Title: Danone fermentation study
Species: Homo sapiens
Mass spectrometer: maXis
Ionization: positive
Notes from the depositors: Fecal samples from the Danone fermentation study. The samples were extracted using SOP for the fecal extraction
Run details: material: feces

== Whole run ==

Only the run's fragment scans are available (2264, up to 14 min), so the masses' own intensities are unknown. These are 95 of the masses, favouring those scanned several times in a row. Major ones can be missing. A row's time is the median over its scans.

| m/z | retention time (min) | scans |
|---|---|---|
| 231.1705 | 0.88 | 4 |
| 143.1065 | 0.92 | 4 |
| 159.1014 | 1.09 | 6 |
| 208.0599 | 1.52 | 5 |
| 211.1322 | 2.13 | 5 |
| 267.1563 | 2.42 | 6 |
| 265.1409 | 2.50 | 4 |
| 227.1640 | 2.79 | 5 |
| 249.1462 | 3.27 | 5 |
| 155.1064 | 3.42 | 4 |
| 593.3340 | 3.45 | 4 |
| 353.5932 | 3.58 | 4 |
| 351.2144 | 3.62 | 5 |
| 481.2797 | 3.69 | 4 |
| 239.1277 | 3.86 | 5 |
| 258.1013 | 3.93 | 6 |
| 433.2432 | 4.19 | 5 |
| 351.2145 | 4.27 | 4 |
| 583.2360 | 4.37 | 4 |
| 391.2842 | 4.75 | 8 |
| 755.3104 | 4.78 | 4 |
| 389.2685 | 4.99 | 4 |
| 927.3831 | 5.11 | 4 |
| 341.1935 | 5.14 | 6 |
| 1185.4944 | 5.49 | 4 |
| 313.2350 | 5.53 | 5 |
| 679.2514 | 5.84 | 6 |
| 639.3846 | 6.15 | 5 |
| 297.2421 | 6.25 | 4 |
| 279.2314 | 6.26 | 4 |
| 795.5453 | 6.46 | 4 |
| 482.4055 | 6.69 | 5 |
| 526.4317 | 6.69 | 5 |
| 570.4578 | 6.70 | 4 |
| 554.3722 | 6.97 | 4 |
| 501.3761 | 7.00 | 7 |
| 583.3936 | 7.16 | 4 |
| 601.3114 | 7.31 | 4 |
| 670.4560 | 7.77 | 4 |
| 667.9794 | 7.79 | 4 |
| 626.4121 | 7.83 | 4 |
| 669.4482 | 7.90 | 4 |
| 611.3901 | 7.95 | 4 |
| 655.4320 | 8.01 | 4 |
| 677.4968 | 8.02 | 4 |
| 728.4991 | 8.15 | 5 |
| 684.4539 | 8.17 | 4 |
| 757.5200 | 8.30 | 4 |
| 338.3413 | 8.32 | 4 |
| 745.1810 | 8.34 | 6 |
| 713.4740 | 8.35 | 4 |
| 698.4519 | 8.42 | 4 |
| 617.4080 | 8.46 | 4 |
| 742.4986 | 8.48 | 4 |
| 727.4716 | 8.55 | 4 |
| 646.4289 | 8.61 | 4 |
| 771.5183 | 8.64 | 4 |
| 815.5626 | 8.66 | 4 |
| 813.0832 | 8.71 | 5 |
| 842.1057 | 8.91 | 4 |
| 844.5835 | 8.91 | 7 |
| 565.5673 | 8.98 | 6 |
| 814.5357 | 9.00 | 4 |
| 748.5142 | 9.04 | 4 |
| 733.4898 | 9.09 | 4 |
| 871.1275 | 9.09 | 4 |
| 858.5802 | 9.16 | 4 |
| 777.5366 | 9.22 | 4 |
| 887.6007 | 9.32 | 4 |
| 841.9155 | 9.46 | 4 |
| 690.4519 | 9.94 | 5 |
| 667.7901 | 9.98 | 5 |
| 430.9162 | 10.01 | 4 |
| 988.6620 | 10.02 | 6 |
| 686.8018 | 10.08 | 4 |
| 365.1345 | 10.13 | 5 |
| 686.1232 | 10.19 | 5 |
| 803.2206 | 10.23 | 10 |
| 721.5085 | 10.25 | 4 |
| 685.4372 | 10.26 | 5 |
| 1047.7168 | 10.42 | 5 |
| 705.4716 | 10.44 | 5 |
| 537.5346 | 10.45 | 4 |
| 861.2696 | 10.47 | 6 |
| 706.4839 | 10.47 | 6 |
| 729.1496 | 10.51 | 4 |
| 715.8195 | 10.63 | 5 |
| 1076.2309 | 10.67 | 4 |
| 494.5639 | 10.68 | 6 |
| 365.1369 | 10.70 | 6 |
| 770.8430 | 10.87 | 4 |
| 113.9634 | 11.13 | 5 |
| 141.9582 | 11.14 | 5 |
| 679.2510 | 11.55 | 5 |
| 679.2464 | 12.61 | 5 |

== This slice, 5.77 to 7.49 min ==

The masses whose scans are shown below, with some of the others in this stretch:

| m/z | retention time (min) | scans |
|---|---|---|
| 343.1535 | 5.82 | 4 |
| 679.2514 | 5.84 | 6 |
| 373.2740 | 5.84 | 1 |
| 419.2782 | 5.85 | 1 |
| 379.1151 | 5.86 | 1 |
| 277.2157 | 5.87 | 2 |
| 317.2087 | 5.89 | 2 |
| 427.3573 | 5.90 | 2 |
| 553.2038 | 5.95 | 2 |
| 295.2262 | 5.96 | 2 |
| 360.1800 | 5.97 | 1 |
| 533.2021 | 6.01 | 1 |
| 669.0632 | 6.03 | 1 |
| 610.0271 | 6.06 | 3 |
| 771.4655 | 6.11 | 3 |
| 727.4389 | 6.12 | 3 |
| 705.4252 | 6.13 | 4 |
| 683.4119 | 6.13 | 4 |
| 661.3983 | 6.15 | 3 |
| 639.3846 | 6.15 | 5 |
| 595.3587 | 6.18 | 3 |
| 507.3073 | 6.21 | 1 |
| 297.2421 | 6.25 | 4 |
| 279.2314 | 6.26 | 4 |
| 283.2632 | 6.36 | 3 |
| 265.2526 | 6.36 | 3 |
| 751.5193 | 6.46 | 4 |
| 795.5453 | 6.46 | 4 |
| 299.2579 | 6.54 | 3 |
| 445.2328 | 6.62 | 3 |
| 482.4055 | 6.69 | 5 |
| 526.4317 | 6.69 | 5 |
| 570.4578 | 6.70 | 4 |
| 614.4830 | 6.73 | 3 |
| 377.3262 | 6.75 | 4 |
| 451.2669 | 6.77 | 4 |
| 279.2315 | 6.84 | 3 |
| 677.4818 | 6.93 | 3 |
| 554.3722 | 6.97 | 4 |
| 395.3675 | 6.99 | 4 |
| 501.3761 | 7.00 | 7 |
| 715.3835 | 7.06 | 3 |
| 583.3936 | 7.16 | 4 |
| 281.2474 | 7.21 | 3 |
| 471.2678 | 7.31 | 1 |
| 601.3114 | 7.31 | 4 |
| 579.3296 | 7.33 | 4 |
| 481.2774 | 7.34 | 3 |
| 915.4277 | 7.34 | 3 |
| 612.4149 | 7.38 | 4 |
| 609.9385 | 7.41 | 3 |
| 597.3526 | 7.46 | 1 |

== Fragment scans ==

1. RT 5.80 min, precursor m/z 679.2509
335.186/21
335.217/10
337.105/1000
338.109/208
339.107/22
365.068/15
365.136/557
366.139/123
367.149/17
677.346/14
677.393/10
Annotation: Candidate ion formulas, none certain: C38H40NaO10+, score 0.12.

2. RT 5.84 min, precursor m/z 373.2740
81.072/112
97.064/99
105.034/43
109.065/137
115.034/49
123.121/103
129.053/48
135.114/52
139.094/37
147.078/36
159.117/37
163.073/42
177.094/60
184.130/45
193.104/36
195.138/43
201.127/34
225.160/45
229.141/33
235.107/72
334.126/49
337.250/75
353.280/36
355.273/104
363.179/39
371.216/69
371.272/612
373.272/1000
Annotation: Composition C24H37O3+; not identified further. This scan alone may not settle the call.

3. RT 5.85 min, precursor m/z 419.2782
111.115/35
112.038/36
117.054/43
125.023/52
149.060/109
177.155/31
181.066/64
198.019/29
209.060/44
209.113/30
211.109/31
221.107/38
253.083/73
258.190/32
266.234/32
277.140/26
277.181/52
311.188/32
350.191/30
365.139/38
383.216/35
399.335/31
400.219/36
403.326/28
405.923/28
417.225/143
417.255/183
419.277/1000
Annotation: Best ion formula, uncertain: C25H39O5+. This scan alone may not settle the call.

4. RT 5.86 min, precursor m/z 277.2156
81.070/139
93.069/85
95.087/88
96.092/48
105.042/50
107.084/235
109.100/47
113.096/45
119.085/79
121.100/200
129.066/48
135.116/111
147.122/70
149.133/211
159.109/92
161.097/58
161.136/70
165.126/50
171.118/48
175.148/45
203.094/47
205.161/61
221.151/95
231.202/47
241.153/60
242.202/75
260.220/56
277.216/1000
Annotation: Composition C18H29O2+; not identified further.

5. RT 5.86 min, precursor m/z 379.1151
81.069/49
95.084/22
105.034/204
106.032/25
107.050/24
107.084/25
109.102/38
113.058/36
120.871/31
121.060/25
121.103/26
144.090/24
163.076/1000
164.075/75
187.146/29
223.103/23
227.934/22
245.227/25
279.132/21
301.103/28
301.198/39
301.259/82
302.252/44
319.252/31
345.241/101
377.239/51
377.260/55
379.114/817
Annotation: Best ion formula, uncertain: C20H20NaO6+.
Peak assignments: 81.069 C6H9+; 105.034 C7H5O+; 163.076 C10H11O2+; 379.114 C20H20NaO6+ (precursor)

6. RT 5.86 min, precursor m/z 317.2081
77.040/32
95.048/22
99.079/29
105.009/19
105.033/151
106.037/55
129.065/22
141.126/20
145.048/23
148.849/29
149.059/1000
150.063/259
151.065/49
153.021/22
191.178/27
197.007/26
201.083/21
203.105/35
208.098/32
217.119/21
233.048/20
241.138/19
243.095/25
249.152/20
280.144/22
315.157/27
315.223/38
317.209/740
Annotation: Best ion formula, uncertain: C18H30NaO3+. This scan alone may not settle the call.
Peak assignments: 105.033 C7H5O+; 149.059 C9H9O2+; 317.209 C18H30NaO3+ (precursor)

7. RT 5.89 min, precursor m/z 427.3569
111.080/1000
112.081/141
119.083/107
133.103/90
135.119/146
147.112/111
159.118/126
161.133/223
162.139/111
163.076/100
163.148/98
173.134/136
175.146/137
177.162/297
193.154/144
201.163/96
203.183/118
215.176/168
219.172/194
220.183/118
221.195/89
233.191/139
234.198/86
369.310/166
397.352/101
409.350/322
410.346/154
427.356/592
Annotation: Composition C29H47O2+; not identified further. This scan alone may not settle the call.

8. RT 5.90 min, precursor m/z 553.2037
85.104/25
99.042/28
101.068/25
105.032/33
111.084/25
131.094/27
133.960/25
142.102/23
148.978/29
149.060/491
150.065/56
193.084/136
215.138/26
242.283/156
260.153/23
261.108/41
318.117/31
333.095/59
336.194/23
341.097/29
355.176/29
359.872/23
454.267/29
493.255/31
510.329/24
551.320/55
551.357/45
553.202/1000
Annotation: Best ion formula, uncertain: C28H34NaO10+.
Candidates for C28H34O10 [M+Na]+, with the chance of each: bis[2-(2-benzoyloxyethoxy)ethyl] hexanedioate, O=C(CCCCC(=O)OCCOCCOC(=O)c1ccccc1)OCCOCCOC(=O)c1ccccc1, p=0.39; something else, p=0.61
Peak assignments: 99.042 C3H8NaO2+; 105.032 C5H6NaO+; 149.060 C9H9O2+; 193.084 C9H14NaO3+; 261.108 C13H18NaO4+; 355.176 C18H27O7+; 553.202 C28H34NaO10+ (precursor)

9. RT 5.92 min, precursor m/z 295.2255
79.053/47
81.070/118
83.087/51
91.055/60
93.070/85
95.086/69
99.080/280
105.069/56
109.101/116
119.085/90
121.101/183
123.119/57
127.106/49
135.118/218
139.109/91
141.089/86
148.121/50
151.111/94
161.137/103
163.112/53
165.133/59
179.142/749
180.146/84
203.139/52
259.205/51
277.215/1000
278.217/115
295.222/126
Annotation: Tentative: FA 18:3;O (C18H30O3, [M+H]+). The places of the oxygens and of any double bond are not determined.
Peak assignments: 79.053 C6H7+; 81.070 C6H9+; 91.055 C7H7+; 93.070 C7H9+; 95.086 C7H11+; 99.080 C6H11O+; 105.069 C8H9+; 109.101 C8H13+; 119.085 C9H11+; 121.101 C9H13+; 151.111 C10H15O+; 163.112 C11H15O+; 179.142 C12H19O+; 259.205 C18H27O+ (loss of 2 H2O); 277.215 C18H29O2+ (loss of H2O)

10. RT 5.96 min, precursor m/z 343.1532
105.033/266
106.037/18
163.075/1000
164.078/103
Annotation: Likely Di(propylene glycol) dibenzoate, CC(COCC(C)OC(=O)c1ccccc1)OC(=O)c1ccccc1 or a close isomer (C20H22O5, [M+H]+). Likely class: Benzene and substituted derivatives.
Candidates for C20H22O5 [M+H]+, with the chance of each: Di(propylene glycol) dibenzoate, CC(COCC(C)OC(=O)c1ccccc1)OC(=O)c1ccccc1, p=0.34; 2-(2-benzoyloxypropoxy)propyl benzoate, CC(COC(=O)c1ccccc1)OCC(C)OC(=O)c1ccccc1, p=0.11; 3-(3-benzoyloxypropoxy)propyl benzoate, O=C(OCCCOCCCOC(=O)c1ccccc1)c1ccccc1, p=0.10; 2-(1-benzoyloxypropan-2-yloxy)propyl benzoate, CC(COC(=O)c1ccccc1)OC(C)COC(=O)c1ccccc1, p=0.09; something else, p=0.36
Peak assignments: 105.033 C7H5O+; 163.075 C10H11O2+

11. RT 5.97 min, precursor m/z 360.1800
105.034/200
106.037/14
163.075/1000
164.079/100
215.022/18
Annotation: Tentatively Di(propylene glycol) dibenzoate, CC(COCC(C)OC(=O)c1ccccc1)OC(=O)c1ccccc1 (C20H22O5, [M+NH4]+). Likely class: Benzene and substituted derivatives.
Candidates for C20H22O5 [M+NH4]+, with the chance of each: Di(propylene glycol) dibenzoate, CC(COCC(C)OC(=O)c1ccccc1)OC(=O)c1ccccc1, p=0.51; 2-(2-benzoyloxypropoxy)propyl benzoate, CC(COC(=O)c1ccccc1)OCC(C)OC(=O)c1ccccc1, p=0.14; 2-(1-benzoyloxypropan-2-yloxy)propyl benzoate, CC(COC(=O)c1ccccc1)OC(C)COC(=O)c1ccccc1, p=0.06; 3-(3-benzoyloxypropoxy)propyl benzoate, O=C(OCCCOCCCOC(=O)c1ccccc1)c1ccccc1, p=0.04; something else, p=0.25
Peak assignments: 105.034 C7H5O+; 163.075 C10H11O2+

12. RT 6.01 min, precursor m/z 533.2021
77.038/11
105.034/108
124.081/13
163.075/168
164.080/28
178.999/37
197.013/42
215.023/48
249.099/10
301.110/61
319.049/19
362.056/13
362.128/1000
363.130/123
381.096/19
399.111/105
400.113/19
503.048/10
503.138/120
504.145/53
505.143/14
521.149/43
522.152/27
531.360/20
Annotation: Best ion formula, uncertain: C26H26FN8O4+. This spectrum alone may not be enough to confirm it.
Candidates for C26H25FN8O4 [M+H]+, with the chance of each: C#CCN(Cc1cc2c(=O)[nH]c(C)nc2cc1C)c1ccc(C(=O)NC(CCc2nn[nH]n2)C(=O)O)c(F)c1, p=0.36; something else, p=0.64
Peak assignments: 163.075 C10H11O2+; 301.110 C15H14FN4O2+

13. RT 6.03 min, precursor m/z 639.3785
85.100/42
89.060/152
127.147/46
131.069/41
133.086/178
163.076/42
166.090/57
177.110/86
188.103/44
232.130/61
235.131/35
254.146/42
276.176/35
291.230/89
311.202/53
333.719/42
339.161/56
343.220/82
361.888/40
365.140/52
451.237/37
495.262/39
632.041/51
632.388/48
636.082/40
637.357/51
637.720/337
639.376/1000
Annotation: Small ions: 133.086 C6H13O3+, 127.147 C9H19+, 89.060 C4H9O2+. Often a marker: 133.086 (polyethylene glycol unit), 89.060 (polyethylene glycol unit); isomers are possible.

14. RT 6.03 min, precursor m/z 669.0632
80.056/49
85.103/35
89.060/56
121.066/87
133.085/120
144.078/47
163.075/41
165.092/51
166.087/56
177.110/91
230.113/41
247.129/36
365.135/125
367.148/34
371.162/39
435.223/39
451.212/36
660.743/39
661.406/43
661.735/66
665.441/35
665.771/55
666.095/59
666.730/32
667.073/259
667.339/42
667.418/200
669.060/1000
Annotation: Small ions: 166.087 C9H12NO2+, 89.060 C4H9O2+. Often a marker: 89.060 (polyethylene glycol unit); isomers are possible.

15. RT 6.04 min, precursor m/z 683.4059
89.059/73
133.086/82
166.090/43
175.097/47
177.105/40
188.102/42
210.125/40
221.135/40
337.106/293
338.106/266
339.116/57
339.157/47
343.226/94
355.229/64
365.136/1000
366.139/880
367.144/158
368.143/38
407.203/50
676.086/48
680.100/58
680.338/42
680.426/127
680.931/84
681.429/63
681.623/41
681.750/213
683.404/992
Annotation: Small ions: 133.086 C6H13O3+, 89.059 C4H9O2+.

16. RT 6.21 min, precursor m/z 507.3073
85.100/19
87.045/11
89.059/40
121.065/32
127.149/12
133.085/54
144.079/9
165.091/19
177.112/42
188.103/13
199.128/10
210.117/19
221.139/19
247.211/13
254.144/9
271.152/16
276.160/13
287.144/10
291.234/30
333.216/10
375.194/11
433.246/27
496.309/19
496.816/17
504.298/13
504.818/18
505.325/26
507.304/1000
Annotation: Small ions: 127.149 C9H19+, 121.065 C8H9O+, 89.059 C4H9O2+, 87.045 C4H7O2+. Often a marker: 89.059 (polyethylene glycol unit); isomers are possible.

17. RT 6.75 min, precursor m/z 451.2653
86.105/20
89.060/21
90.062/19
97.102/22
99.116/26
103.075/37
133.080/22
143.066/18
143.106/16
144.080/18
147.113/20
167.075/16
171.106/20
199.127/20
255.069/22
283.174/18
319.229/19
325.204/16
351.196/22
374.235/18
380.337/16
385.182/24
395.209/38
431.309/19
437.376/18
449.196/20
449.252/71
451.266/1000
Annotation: Small ions: 144.080 C10H10N+, 103.075 C5H11O2+, 99.116 C7H15+, 97.102 C7H13+, 89.060 C4H9O2+. Often a marker: 89.060 (polyethylene glycol unit); isomers are possible.

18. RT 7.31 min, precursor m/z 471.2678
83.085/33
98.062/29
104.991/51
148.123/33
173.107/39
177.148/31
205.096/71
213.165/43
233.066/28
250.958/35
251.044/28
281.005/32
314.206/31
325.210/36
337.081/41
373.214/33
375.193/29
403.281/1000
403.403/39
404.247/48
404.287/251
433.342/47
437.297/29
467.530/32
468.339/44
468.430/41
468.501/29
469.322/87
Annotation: Candidate ion formulas, none certain: C21H40N2NaO8+, score 0.10.

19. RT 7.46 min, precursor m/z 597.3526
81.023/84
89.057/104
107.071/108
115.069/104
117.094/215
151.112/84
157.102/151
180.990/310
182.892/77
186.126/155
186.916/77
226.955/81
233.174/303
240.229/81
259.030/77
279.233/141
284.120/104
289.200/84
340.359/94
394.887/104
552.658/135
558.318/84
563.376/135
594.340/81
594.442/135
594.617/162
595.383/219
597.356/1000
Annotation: Small ions: 157.102 C12H13+, 151.112 C10H15O+, 107.071 C4H11O3+.

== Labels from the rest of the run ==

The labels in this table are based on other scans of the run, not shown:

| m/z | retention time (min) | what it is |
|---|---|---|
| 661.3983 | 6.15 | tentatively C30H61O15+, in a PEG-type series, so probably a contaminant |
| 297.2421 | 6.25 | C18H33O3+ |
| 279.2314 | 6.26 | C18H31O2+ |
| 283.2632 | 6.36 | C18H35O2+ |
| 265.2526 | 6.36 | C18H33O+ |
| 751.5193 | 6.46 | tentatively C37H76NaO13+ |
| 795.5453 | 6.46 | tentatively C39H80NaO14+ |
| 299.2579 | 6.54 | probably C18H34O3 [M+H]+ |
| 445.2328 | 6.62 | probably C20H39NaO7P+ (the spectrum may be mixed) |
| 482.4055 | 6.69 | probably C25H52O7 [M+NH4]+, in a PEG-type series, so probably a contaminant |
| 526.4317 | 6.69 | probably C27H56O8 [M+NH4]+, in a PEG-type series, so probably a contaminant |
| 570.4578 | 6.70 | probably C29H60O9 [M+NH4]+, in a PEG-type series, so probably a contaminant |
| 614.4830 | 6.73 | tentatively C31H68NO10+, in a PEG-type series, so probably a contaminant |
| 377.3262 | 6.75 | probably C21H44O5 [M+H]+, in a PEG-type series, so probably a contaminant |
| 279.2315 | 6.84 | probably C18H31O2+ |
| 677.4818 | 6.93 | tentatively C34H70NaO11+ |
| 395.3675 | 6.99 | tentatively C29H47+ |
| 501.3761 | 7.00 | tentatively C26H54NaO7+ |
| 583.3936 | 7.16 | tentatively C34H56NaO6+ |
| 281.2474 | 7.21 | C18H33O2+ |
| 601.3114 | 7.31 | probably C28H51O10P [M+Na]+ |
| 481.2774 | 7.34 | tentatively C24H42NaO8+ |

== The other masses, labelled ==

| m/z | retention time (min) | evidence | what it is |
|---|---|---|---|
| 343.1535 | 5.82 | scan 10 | likely Di(propylene glycol) dibenzoate or an isomer, C20H22O5 [M+H]+, usually a lab contaminant |
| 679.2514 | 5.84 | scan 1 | unknown |
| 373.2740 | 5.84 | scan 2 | probably C24H37O3+ |
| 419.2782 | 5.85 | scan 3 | tentatively C25H39O5+ |
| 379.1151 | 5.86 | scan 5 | tentatively C20H20NaO6+ |
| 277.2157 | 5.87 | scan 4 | probably C18H29O2+ |
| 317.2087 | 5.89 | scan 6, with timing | probably [M+Na]+ of the molecule that gives 295.2262 (tentatively FA 18:3;O or an isomer) |
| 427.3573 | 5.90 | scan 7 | probably C29H47O2+ |
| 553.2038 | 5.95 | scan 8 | tentatively C28H34NaO10+ |
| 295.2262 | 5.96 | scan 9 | tentatively FA 18:3;O or an isomer, C18H30O3 [M+H]+ |
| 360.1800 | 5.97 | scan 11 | tentatively Di(propylene glycol) dibenzoate, C20H22O5 [M+NH4]+, usually a lab contaminant |
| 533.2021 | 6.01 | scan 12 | tentatively C26H26FN8O4+ |
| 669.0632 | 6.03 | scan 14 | unknown |
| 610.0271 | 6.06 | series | probably a PEG-type polymer or detergent, one of a series 44.026 Da apart in neutral mass |
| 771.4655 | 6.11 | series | probably a PEG-type polymer or detergent, one of a series 44.026 Da apart in neutral mass |
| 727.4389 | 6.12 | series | probably a PEG-type polymer or detergent, one of a series 44.026 Da apart in neutral mass |
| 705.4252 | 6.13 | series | probably a PEG-type polymer or detergent, one of a series 44.026 Da apart in neutral mass |
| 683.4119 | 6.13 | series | probably a PEG-type polymer or detergent, one of a series 44.026 Da apart in neutral mass |
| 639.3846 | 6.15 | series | probably a PEG-type polymer or detergent, one of a series 44.026 Da apart in neutral mass |
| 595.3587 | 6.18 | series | probably a PEG-type polymer or detergent, one of a series 44.026 Da apart in neutral mass |
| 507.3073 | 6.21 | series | probably a PEG-type polymer or detergent, one of a series 44.026 Da apart in neutral mass |
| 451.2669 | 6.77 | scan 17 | unknown |
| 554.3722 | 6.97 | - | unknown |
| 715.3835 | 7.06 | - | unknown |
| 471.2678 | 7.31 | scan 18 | unknown |
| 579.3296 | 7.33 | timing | probably [M+H]+ of the molecule that gives 601.3114 (C28H51O10P) |
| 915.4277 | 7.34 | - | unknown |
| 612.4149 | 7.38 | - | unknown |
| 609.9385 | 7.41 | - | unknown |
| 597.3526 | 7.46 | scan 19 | unknown |

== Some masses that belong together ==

- At 5.96 min, 2 masses probably come from one molecule, tentatively FA 18:3;O or an isomer (C18H30O3): 295.2262 [M+H]+ and 317.2087 [M+Na]+.
- At 7.31 min, 2 masses probably come from one molecule, C28H51O10P: 601.3114 [M+Na]+ and 579.3296 [M+H]+.